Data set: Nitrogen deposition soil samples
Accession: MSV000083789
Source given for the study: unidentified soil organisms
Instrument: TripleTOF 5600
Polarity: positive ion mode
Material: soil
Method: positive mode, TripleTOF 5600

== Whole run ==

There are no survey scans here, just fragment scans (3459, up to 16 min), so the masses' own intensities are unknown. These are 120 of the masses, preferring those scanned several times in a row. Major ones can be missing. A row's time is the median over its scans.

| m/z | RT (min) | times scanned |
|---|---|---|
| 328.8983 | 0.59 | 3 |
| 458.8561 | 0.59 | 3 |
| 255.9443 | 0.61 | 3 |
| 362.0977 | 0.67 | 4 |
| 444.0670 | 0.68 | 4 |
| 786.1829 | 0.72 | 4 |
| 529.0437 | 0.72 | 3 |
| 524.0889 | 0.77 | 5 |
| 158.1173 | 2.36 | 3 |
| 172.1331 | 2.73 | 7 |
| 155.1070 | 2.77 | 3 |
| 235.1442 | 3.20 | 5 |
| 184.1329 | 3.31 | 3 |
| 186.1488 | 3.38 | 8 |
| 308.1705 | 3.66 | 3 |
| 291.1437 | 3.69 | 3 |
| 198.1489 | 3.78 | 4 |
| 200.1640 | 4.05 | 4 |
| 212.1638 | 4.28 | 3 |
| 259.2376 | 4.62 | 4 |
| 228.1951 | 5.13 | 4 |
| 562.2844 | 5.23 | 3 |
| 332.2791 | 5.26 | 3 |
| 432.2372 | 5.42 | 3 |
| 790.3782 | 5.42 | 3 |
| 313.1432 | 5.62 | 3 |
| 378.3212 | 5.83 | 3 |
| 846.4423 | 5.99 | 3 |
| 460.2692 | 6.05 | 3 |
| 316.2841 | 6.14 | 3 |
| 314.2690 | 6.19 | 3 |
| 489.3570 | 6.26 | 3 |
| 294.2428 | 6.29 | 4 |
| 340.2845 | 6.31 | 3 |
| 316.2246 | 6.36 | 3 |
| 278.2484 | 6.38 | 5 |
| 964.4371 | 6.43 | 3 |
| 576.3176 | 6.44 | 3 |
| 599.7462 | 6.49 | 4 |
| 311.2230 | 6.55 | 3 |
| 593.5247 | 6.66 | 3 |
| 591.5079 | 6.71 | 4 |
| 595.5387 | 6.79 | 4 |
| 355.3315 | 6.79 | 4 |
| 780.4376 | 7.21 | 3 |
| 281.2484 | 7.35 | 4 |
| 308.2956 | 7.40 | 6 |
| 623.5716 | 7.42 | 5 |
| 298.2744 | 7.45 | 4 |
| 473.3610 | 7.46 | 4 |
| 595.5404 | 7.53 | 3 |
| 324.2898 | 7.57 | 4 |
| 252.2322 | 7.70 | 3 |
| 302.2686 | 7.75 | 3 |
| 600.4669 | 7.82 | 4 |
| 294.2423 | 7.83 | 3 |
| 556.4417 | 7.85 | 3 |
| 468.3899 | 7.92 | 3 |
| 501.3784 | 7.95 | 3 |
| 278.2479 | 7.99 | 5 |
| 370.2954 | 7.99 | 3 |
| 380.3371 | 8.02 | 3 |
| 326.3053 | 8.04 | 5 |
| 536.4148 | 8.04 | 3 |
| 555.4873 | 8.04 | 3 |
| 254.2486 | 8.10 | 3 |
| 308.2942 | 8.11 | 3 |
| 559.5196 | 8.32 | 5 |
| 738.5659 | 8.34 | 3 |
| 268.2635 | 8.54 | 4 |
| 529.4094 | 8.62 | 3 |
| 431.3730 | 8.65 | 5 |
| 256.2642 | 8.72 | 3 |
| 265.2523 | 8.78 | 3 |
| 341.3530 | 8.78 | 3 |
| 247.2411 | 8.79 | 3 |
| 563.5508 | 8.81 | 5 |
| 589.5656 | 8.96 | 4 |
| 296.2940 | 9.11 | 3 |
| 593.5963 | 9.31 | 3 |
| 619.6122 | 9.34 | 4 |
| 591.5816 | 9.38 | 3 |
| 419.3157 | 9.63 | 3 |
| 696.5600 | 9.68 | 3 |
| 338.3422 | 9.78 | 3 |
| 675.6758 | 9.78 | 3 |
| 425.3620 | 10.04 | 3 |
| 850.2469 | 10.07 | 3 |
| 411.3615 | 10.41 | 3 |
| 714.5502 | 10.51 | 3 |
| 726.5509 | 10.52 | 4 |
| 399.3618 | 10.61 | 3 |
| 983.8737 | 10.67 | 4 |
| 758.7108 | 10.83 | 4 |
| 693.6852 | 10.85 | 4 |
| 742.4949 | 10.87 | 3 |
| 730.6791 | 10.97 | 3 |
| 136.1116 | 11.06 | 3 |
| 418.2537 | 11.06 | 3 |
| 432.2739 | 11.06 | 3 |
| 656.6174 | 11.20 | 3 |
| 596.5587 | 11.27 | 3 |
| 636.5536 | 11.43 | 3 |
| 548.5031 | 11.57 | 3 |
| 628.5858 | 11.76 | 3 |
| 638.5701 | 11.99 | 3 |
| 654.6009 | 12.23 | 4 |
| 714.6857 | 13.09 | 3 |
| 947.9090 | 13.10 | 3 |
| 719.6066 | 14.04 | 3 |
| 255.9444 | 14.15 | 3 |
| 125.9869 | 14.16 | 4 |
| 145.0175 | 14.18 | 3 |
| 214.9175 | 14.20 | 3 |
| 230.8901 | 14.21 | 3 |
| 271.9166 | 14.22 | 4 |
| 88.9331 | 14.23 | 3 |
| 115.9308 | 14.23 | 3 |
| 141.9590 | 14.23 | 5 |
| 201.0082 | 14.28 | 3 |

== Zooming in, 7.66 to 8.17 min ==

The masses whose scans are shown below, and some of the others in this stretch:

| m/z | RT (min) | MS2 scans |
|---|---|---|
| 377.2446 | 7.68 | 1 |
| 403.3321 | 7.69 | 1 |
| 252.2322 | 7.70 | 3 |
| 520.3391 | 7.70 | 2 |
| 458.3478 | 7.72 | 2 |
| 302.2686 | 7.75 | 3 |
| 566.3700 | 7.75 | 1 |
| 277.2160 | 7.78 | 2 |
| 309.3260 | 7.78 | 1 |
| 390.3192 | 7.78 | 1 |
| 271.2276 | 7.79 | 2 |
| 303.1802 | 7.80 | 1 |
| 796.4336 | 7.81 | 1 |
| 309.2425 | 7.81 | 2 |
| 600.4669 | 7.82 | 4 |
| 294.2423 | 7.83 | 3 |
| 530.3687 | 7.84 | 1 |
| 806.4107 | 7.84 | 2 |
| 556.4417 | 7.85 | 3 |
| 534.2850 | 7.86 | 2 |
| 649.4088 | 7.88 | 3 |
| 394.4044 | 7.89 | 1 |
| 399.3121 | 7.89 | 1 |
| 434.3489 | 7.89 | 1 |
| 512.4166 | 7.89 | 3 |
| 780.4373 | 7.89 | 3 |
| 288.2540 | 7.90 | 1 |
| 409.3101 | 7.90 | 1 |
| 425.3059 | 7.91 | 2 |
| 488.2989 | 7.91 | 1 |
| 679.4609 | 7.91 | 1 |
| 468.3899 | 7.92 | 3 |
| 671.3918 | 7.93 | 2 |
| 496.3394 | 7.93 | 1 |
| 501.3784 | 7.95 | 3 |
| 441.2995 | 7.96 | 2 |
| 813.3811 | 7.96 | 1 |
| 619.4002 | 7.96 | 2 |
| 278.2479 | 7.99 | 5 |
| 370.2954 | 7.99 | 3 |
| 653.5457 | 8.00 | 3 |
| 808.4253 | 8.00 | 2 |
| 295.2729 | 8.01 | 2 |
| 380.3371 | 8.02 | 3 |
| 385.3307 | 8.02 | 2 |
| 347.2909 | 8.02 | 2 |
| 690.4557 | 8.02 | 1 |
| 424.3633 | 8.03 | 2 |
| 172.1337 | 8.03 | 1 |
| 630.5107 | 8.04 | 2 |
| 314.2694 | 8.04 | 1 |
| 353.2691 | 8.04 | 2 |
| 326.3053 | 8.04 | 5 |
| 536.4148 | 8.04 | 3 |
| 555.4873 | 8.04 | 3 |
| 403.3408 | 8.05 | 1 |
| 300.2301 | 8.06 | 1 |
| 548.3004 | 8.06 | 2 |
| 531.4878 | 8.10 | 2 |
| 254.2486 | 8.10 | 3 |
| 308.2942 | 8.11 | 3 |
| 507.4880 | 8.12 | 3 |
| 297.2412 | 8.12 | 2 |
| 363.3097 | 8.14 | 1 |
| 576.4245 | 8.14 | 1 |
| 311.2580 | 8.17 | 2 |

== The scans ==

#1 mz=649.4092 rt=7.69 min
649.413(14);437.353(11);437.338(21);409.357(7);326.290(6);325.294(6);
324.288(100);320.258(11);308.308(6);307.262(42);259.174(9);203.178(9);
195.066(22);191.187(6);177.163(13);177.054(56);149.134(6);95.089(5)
Ion C40H57O7+, likely [M+H]+ of C40H56O7; structure open.

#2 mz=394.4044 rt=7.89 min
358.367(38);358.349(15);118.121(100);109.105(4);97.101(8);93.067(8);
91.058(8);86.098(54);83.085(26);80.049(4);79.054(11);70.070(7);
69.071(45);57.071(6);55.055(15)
By mass alone: 97.101 C7H13+, 83.085 C6H11+, 79.054 C6H7+, 69.071 C5H9+, 57.071 C4H9+, 55.055 C4H7+.

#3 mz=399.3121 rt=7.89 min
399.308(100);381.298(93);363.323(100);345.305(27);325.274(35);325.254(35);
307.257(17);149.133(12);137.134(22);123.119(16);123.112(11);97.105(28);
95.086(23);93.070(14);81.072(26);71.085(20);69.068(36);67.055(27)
By mass alone: 149.133 C11H17+, 137.134 C10H17+, 95.086 C7H11+, 93.070 C7H9+, 71.085 C5H11+, 67.055 C5H7+.

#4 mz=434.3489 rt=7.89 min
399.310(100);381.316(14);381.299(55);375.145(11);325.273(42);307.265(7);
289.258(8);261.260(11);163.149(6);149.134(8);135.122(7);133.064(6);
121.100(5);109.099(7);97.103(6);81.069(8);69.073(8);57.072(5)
Probably MG 20:1;O2, C23H44O6, as [M+NH4]+. Estimated probability 0.86.
Peak formulas, by exact mass: 97.103 C7H13+; 121.100 C9H13+; 133.064 C9H9O+; 149.134 C11H17+; 163.149 C12H19+; 307.265 C20H35O2+; 325.273 C20H37O3+; 381.299 C23H41O4+ loss of 2 H2O + NH3; 399.310 C23H43O5+ loss of H2O + NH3

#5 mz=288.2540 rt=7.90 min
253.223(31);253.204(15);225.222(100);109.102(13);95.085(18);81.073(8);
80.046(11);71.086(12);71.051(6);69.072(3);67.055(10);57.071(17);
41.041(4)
Ion formula probably C16H34NO3+. Estimated probability 0.85.
Peak formulas, by exact mass: 57.071 C4H9+; 67.055 C5H7+; 71.051 C4H7O+; 71.086 C5H11+; 95.085 C7H11+; 109.102 C8H13+; 225.222 C15H29O+ loss of CH5NO2

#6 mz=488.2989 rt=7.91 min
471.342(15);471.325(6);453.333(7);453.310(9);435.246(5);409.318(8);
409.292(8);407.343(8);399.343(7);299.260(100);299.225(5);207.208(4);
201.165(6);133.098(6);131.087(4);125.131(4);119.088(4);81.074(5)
Tentatively the lipid LPG 15:0 (C21H43O9P, [M+NH4]+). Estimated probability 0.58.
Peak formulas, by exact mass: 201.165 C15H21+; 299.260 C18H35O3+

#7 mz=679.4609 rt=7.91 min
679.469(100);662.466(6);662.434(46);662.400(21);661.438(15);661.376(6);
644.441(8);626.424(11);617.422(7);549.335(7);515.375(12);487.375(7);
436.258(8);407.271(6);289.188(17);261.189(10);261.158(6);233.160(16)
Precursor loses NH3 to 662.434.

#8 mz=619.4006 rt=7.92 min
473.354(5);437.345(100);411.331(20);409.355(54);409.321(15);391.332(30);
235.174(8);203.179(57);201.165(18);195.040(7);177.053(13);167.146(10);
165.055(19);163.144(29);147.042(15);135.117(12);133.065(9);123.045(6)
Ion formula probably C39H55O6+. Estimated probability 0.80.
Peak formulas, by exact mass: 123.045 C7H7O2+; 133.065 C9H9O+; 135.117 C10H15+; 165.055 C9H9O3+; 201.165 C15H21+; 203.179 C15H23+; 437.345 C30H45O2+ loss of C9H10O4

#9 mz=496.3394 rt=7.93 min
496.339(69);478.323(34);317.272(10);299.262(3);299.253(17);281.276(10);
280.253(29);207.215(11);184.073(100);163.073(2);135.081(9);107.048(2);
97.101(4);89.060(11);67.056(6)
Ion formula probably C24H51NO7P+. Estimated probability 0.84. Class: Glycerophospholipids.
Peak formulas, by exact mass: 135.081 C9H11O+; 184.073 C5H15NO4P+; 496.339 C24H51NO7P+ (precursor)

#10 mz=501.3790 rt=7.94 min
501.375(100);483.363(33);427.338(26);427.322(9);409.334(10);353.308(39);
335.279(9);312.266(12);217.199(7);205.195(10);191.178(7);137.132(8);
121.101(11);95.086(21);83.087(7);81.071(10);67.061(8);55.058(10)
By mass alone: 137.132 C10H17+, 95.086 C7H11+, 83.087 C6H11+, 81.071 C6H9+.

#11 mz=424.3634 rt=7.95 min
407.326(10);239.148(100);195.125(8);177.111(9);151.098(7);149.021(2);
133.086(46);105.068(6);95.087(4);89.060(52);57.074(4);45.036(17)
[M+NH4]+ of C22H46O6; probably Laureth-5, CCCCCCCCCCCCOCCOCCOCCOCCOCCO or a near isomer. Estimated probability 0.76. Class: Organooxygen compounds.
Peak formulas, by exact mass: 151.098 C6H15O4+; 239.148 C10H23O6+ loss of C12H27N
Ranked candidates for C22H46O6 [M+NH4]+: Laureth-5, CCCCCCCCCCCCOCCOCCOCCOCCOCCO, p=47%; CCCCCCCCCCC(C)OCCOCCOCCOCCOCCO, p=17%; CCCCCCCCCC(CC)OCCOCCOCCOCCOCCO, p=9%; CCCCCCCC(CCCC)OCCOCCOCCOCCOCCO, p=4%; not listed, p=23%

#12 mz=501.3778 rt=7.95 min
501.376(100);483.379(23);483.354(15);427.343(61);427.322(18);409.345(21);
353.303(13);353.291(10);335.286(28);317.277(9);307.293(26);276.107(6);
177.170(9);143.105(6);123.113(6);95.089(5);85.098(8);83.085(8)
Ion formula probably C28H53O7+.

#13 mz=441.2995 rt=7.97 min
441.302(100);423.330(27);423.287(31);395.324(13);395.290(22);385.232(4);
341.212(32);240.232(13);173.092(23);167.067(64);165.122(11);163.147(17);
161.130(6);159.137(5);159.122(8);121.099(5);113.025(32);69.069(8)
Ion formula probably C28H41O4+.

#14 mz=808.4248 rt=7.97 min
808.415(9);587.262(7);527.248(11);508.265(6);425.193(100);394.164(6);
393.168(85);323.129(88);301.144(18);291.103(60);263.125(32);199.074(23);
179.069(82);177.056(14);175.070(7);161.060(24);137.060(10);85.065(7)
Ion C45H62NO12+, likely [M+NH4]+ of C45H58O12; structure open. Estimated probability 0.79.
Peak formulas, by exact mass: 85.065 C5H9O+; 137.060 C8H9O2+; 161.060 C10H9O2+; 177.056 C10H9O3+; 291.103 C19H15O3+; 301.144 C18H21O4+; 323.129 C20H19O4+; 425.193 C32H25O+; 587.262 C35H39O8+
Ranked candidates for C45H58O12 [M+NH4]+: COc1cc(C(Oc2ccc(C=CCOC(=O)CC(C)C)cc2OC)C(COC(=O)CC(C)C)Oc2ccc(C=CCOC(=O)CC(C)C)cc2OC)ccc1O (in silico), p=19%; not listed, p=81%

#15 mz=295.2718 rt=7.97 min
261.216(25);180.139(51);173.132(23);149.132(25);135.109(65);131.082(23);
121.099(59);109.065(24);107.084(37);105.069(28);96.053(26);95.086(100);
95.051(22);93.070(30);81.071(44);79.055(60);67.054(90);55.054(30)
Ion formula probably C18H35N2O+. Another ion of the same compound would help confirm this.

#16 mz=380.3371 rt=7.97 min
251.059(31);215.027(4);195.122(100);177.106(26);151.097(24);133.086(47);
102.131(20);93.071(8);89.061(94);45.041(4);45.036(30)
Tentatively 3,6,9,12-Tetraoxatetracosan-1-ol, CCCCCCCCCCCCOCCOCCOCCOCCO or a related isomer (C20H42O5, [M+NH4]+). Estimated probability 0.65. Class: Organooxygen compounds.
Peak formulas, by exact mass: 93.071 C7H9+; 151.097 C6H15O4+; 195.122 C8H19O5+ loss of C12H27N

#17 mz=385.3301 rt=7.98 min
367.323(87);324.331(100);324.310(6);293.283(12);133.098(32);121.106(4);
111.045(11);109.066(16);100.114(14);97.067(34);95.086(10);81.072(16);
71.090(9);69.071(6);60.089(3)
Ion formula probably C23H45O4+.

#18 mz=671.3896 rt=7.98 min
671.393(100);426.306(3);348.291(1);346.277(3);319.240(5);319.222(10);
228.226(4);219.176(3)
This mass peaks at the same time as that of scan 1, and the two masses fit one molecule, C40H56O7, as [M+H]+ there and [M+Na]+ here. That would make the ion C40H56NaO7+.

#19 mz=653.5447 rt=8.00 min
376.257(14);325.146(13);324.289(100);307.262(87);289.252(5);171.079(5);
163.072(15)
Ranked ion formulas (unconfirmed): C38H73N2O6+, score 0.16.

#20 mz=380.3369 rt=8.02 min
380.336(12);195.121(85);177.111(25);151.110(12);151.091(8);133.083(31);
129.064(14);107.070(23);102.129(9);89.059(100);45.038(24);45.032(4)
The ion is C20H46NO5+. This scan alone may not settle the call.

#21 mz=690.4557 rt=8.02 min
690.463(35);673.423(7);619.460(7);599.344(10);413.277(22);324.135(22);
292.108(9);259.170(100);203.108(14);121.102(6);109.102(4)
By mass alone: 121.102 C9H13+. Ranked ion formulas (unconfirmed): C39H64NO9+, score 0.18.

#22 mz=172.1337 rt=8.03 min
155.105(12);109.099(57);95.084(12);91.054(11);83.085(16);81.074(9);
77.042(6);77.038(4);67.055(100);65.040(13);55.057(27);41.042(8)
The ion is C9H18NO2+. This scan alone may not settle the call. Estimated probability 0.98.
Peak formulas, by exact mass: 67.055 C5H7+ loss of C4H11NO2; 77.038 C6H5+; 83.085 C6H11+ loss of C3H7NO2; 91.054 C7H7+

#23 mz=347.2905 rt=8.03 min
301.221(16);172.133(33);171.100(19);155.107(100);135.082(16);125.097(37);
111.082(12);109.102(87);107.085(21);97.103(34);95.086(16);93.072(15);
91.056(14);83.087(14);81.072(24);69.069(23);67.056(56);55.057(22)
Ion formula probably C18H39N2O4+. Estimated probability 0.56.
Peak formulas, by exact mass: 69.069 C5H9+; 95.086 C7H11+; 107.085 C8H11+; 109.102 C8H13+; 111.082 C7H11O+; 125.097 C8H13O+; 135.082 C9H11O+; 155.107 C9H15O2+; 172.133 C9H18NO2+ loss of C9H21NO2

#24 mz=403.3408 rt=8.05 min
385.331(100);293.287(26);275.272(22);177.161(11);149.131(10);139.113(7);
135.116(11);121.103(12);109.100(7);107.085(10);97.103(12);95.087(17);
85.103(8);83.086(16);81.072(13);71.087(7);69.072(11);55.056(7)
Tentatively the lipid MG 20:0;O (C23H46O5, [M+H]+). Estimated probability 0.74.
Peak formulas, by exact mass: 71.087 C5H11+; 83.086 C6H11+; 95.087 C7H11+; 97.103 C7H13+; 107.085 C8H11+; 109.100 C8H13+; 121.103 C9H13+; 135.116 C10H15+; 139.113 C9H15O+; 275.272 C20H35+; 385.331 C23H45O4+ loss of H2O

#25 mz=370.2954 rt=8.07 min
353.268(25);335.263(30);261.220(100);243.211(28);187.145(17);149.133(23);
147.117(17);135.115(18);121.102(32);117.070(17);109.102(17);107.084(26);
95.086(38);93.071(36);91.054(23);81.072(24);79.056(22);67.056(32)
C21H36O4, [M+NH4]+: MG 18:3 or an isomer (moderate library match). Compound class: monoacylglycerol.
Peak formulas, by exact mass: 91.054 C7H7+; 93.071 C7H9+; 95.086 C7H11+; 109.102 C8H13+; 117.070 C9H9+; 121.102 C9H13+; 147.117 C11H15+; 149.133 C11H17+; 243.211 C18H27+; 261.220 C18H29O+

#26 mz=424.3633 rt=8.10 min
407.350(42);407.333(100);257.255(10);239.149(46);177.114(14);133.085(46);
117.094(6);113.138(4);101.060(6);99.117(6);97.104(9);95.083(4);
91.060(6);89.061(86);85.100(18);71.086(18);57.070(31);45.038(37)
The ion is C22H50NO6+. Estimated probability 1.00. Class: Organooxygen compounds.
Peak formulas, by exact mass: 57.070 C4H9+; 71.086 C5H11+; 99.117 C7H15+; 101.060 C5H9O2+; 239.149 C10H23O6+ loss of C12H27N

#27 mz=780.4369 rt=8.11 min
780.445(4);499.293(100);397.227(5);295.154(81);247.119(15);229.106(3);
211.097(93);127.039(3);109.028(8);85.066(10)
Ion C37H66NO16+, likely [M+NH4]+ of C37H62O16; structure open. Estimated probability 0.96. Class: Saccharolipids.
Peak formulas, by exact mass: 85.066 C5H9O+; 109.028 C6H5O2+; 211.097 C11H15O4+; 247.119 C11H19O6+; 295.154 C16H23O5+; 499.293 C26H43O9+; 780.445 C37H66NO16+ (precursor)
Ranked candidates for C37H62O16 [M+NH4]+: CC(C)CC(=O)OCC1OC(COC(=O)CC(C)C)(OC2OC(CO)C(O)C(O)C2OC(=O)CC(C)C)C(OC(=O)CC(C)C)C1OC(=O)CC(C)C, p=7%; CCC(C)C(=O)OC1C(COC(=O)CC(C)C)OC(COC(=O)CC(C)C)(OC2OC(CO)C(O)C(O)C2OC(=O)CC(C)C)C1OC(=O)CC(C)C, p=5%; CCC(C)C(=O)OCC1(OC2OC(CO)C(O)C(O)C2OC(=O)CC(C)C)OC(COC(=O)CC(C)C)C(OC(=O)CC(C)C)C1OC(=O)CC(C)C, p=4%; not listed, p=84%

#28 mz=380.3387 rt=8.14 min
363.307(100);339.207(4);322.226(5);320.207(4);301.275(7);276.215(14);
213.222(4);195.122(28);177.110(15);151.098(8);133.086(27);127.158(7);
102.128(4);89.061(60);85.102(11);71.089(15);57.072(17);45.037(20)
Ion formula probably C20H46NO5+. This scan alone may not settle the call.

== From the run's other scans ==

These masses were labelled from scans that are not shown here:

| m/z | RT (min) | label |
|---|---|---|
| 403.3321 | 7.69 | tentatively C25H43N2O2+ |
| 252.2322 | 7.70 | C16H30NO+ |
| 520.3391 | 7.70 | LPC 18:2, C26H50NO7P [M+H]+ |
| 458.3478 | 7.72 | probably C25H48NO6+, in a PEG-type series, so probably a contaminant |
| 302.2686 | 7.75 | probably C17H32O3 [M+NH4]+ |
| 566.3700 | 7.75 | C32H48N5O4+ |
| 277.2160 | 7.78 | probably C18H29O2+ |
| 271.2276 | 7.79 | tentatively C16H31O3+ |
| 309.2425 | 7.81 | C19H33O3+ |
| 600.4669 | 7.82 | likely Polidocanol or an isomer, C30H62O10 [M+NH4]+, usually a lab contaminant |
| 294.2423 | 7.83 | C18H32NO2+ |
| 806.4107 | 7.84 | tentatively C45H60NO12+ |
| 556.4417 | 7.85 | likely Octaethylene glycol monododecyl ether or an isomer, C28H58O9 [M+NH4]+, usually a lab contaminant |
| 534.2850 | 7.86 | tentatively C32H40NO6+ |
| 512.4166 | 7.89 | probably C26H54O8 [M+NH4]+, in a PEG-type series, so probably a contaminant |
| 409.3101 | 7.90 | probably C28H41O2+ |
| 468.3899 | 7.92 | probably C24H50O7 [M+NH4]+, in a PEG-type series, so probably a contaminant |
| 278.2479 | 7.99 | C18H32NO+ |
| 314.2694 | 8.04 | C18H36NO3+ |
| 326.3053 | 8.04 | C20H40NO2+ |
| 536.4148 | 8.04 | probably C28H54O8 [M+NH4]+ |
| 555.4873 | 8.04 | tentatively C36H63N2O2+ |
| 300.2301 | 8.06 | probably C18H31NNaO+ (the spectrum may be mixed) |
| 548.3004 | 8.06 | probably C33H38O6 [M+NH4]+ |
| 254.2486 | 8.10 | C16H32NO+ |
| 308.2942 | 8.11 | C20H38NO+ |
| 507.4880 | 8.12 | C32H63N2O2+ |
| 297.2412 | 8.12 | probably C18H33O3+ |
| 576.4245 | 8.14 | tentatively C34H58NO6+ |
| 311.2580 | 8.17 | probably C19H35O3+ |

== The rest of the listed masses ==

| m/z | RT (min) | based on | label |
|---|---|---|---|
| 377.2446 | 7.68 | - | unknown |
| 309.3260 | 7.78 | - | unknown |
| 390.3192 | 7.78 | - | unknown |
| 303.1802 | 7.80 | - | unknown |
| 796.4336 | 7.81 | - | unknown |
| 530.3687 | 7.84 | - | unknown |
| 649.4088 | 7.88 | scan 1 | probably C40H56O7 [M+H]+ |
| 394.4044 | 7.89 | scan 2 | unknown |
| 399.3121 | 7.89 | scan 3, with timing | probably [M+H-H2O]+ of the molecule that gives 434.3489 (likely MG 20:1;O2) |
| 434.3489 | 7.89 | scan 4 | likely MG 20:1;O2, C23H44O6 [M+NH4]+ |
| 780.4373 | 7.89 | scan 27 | probably C37H62O16 [M+NH4]+ |
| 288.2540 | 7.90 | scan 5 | tentatively C16H34NO3+ |
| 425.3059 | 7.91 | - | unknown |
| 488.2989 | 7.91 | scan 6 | tentatively LPG 15:0, C21H43O9P [M+NH4]+ |
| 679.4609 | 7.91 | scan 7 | unknown |
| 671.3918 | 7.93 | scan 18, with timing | probably [M+Na]+ of the molecule that gives 649.4088 (C40H56O7) |
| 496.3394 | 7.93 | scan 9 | tentatively C24H51NO7P+ |
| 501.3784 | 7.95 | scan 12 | tentatively C28H53O7+ |
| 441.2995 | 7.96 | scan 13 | tentatively C28H41O4+ |
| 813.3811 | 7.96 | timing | probably [M+Na]+ of the molecule that gives 808.4253 (C45H58O12) |
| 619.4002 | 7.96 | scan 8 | tentatively C39H55O6+ |
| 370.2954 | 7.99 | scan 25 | tentatively MG 18:3 or an isomer, C21H36O4 [M+NH4]+ |
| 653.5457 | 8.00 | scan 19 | unknown |
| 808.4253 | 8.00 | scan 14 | probably C45H58O12 [M+NH4]+ |
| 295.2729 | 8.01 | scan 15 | tentatively C18H35N2O+ |
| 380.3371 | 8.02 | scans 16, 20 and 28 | tentatively 3,6,9,12-Tetraoxatetracosan-1-ol or an isomer, C20H42O5 [M+NH4]+, usually a lab contaminant |
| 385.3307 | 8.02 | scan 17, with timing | probably [M+H-H2O]+ of the molecule that gives 403.3408 (tentatively MG 20:0;O) |
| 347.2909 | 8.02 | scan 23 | tentatively C18H39N2O4+ |
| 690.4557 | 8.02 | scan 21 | unknown |
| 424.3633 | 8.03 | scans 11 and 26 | likely Laureth-5 or an isomer, C22H46O6 [M+NH4]+, usually a lab contaminant |
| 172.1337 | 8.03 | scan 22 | probably C9H18NO2+ |
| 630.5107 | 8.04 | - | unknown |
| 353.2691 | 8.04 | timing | probably [M+H]+ of the molecule that gives 370.2954 (tentatively MG 18:3 or an isomer) |
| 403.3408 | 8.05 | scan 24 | tentatively MG 20:0;O, C23H46O5 [M+H]+ |
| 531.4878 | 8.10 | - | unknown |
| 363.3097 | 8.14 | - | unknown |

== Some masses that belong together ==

- At 7.88 min, 2 masses probably come from one molecule, C40H56O7: 649.4088 [M+H]+ and 671.3918 [M+Na]+.
- At 7.89 min, 2 masses probably come from one molecule, likely MG 20:1;O2 (C23H44O6): 434.3489 [M+NH4]+ and 399.3121 [M+H-H2O]+.
- At 7.99 min, 2 masses probably come from one molecule, tentatively MG 18:3 or an isomer (C21H36O4): 370.2954 [M+NH4]+ and 353.2691 [M+H]+.
- At 8.00 min, 2 masses probably come from one molecule, C45H58O12: 808.4253 [M+NH4]+ and 813.3811 [M+Na]+.
- At 8.05 min, 2 masses probably come from one molecule, tentatively MG 20:0;O (C23H46O5): 403.3408 [M+H]+ and 385.3307 [M+H-H2O]+.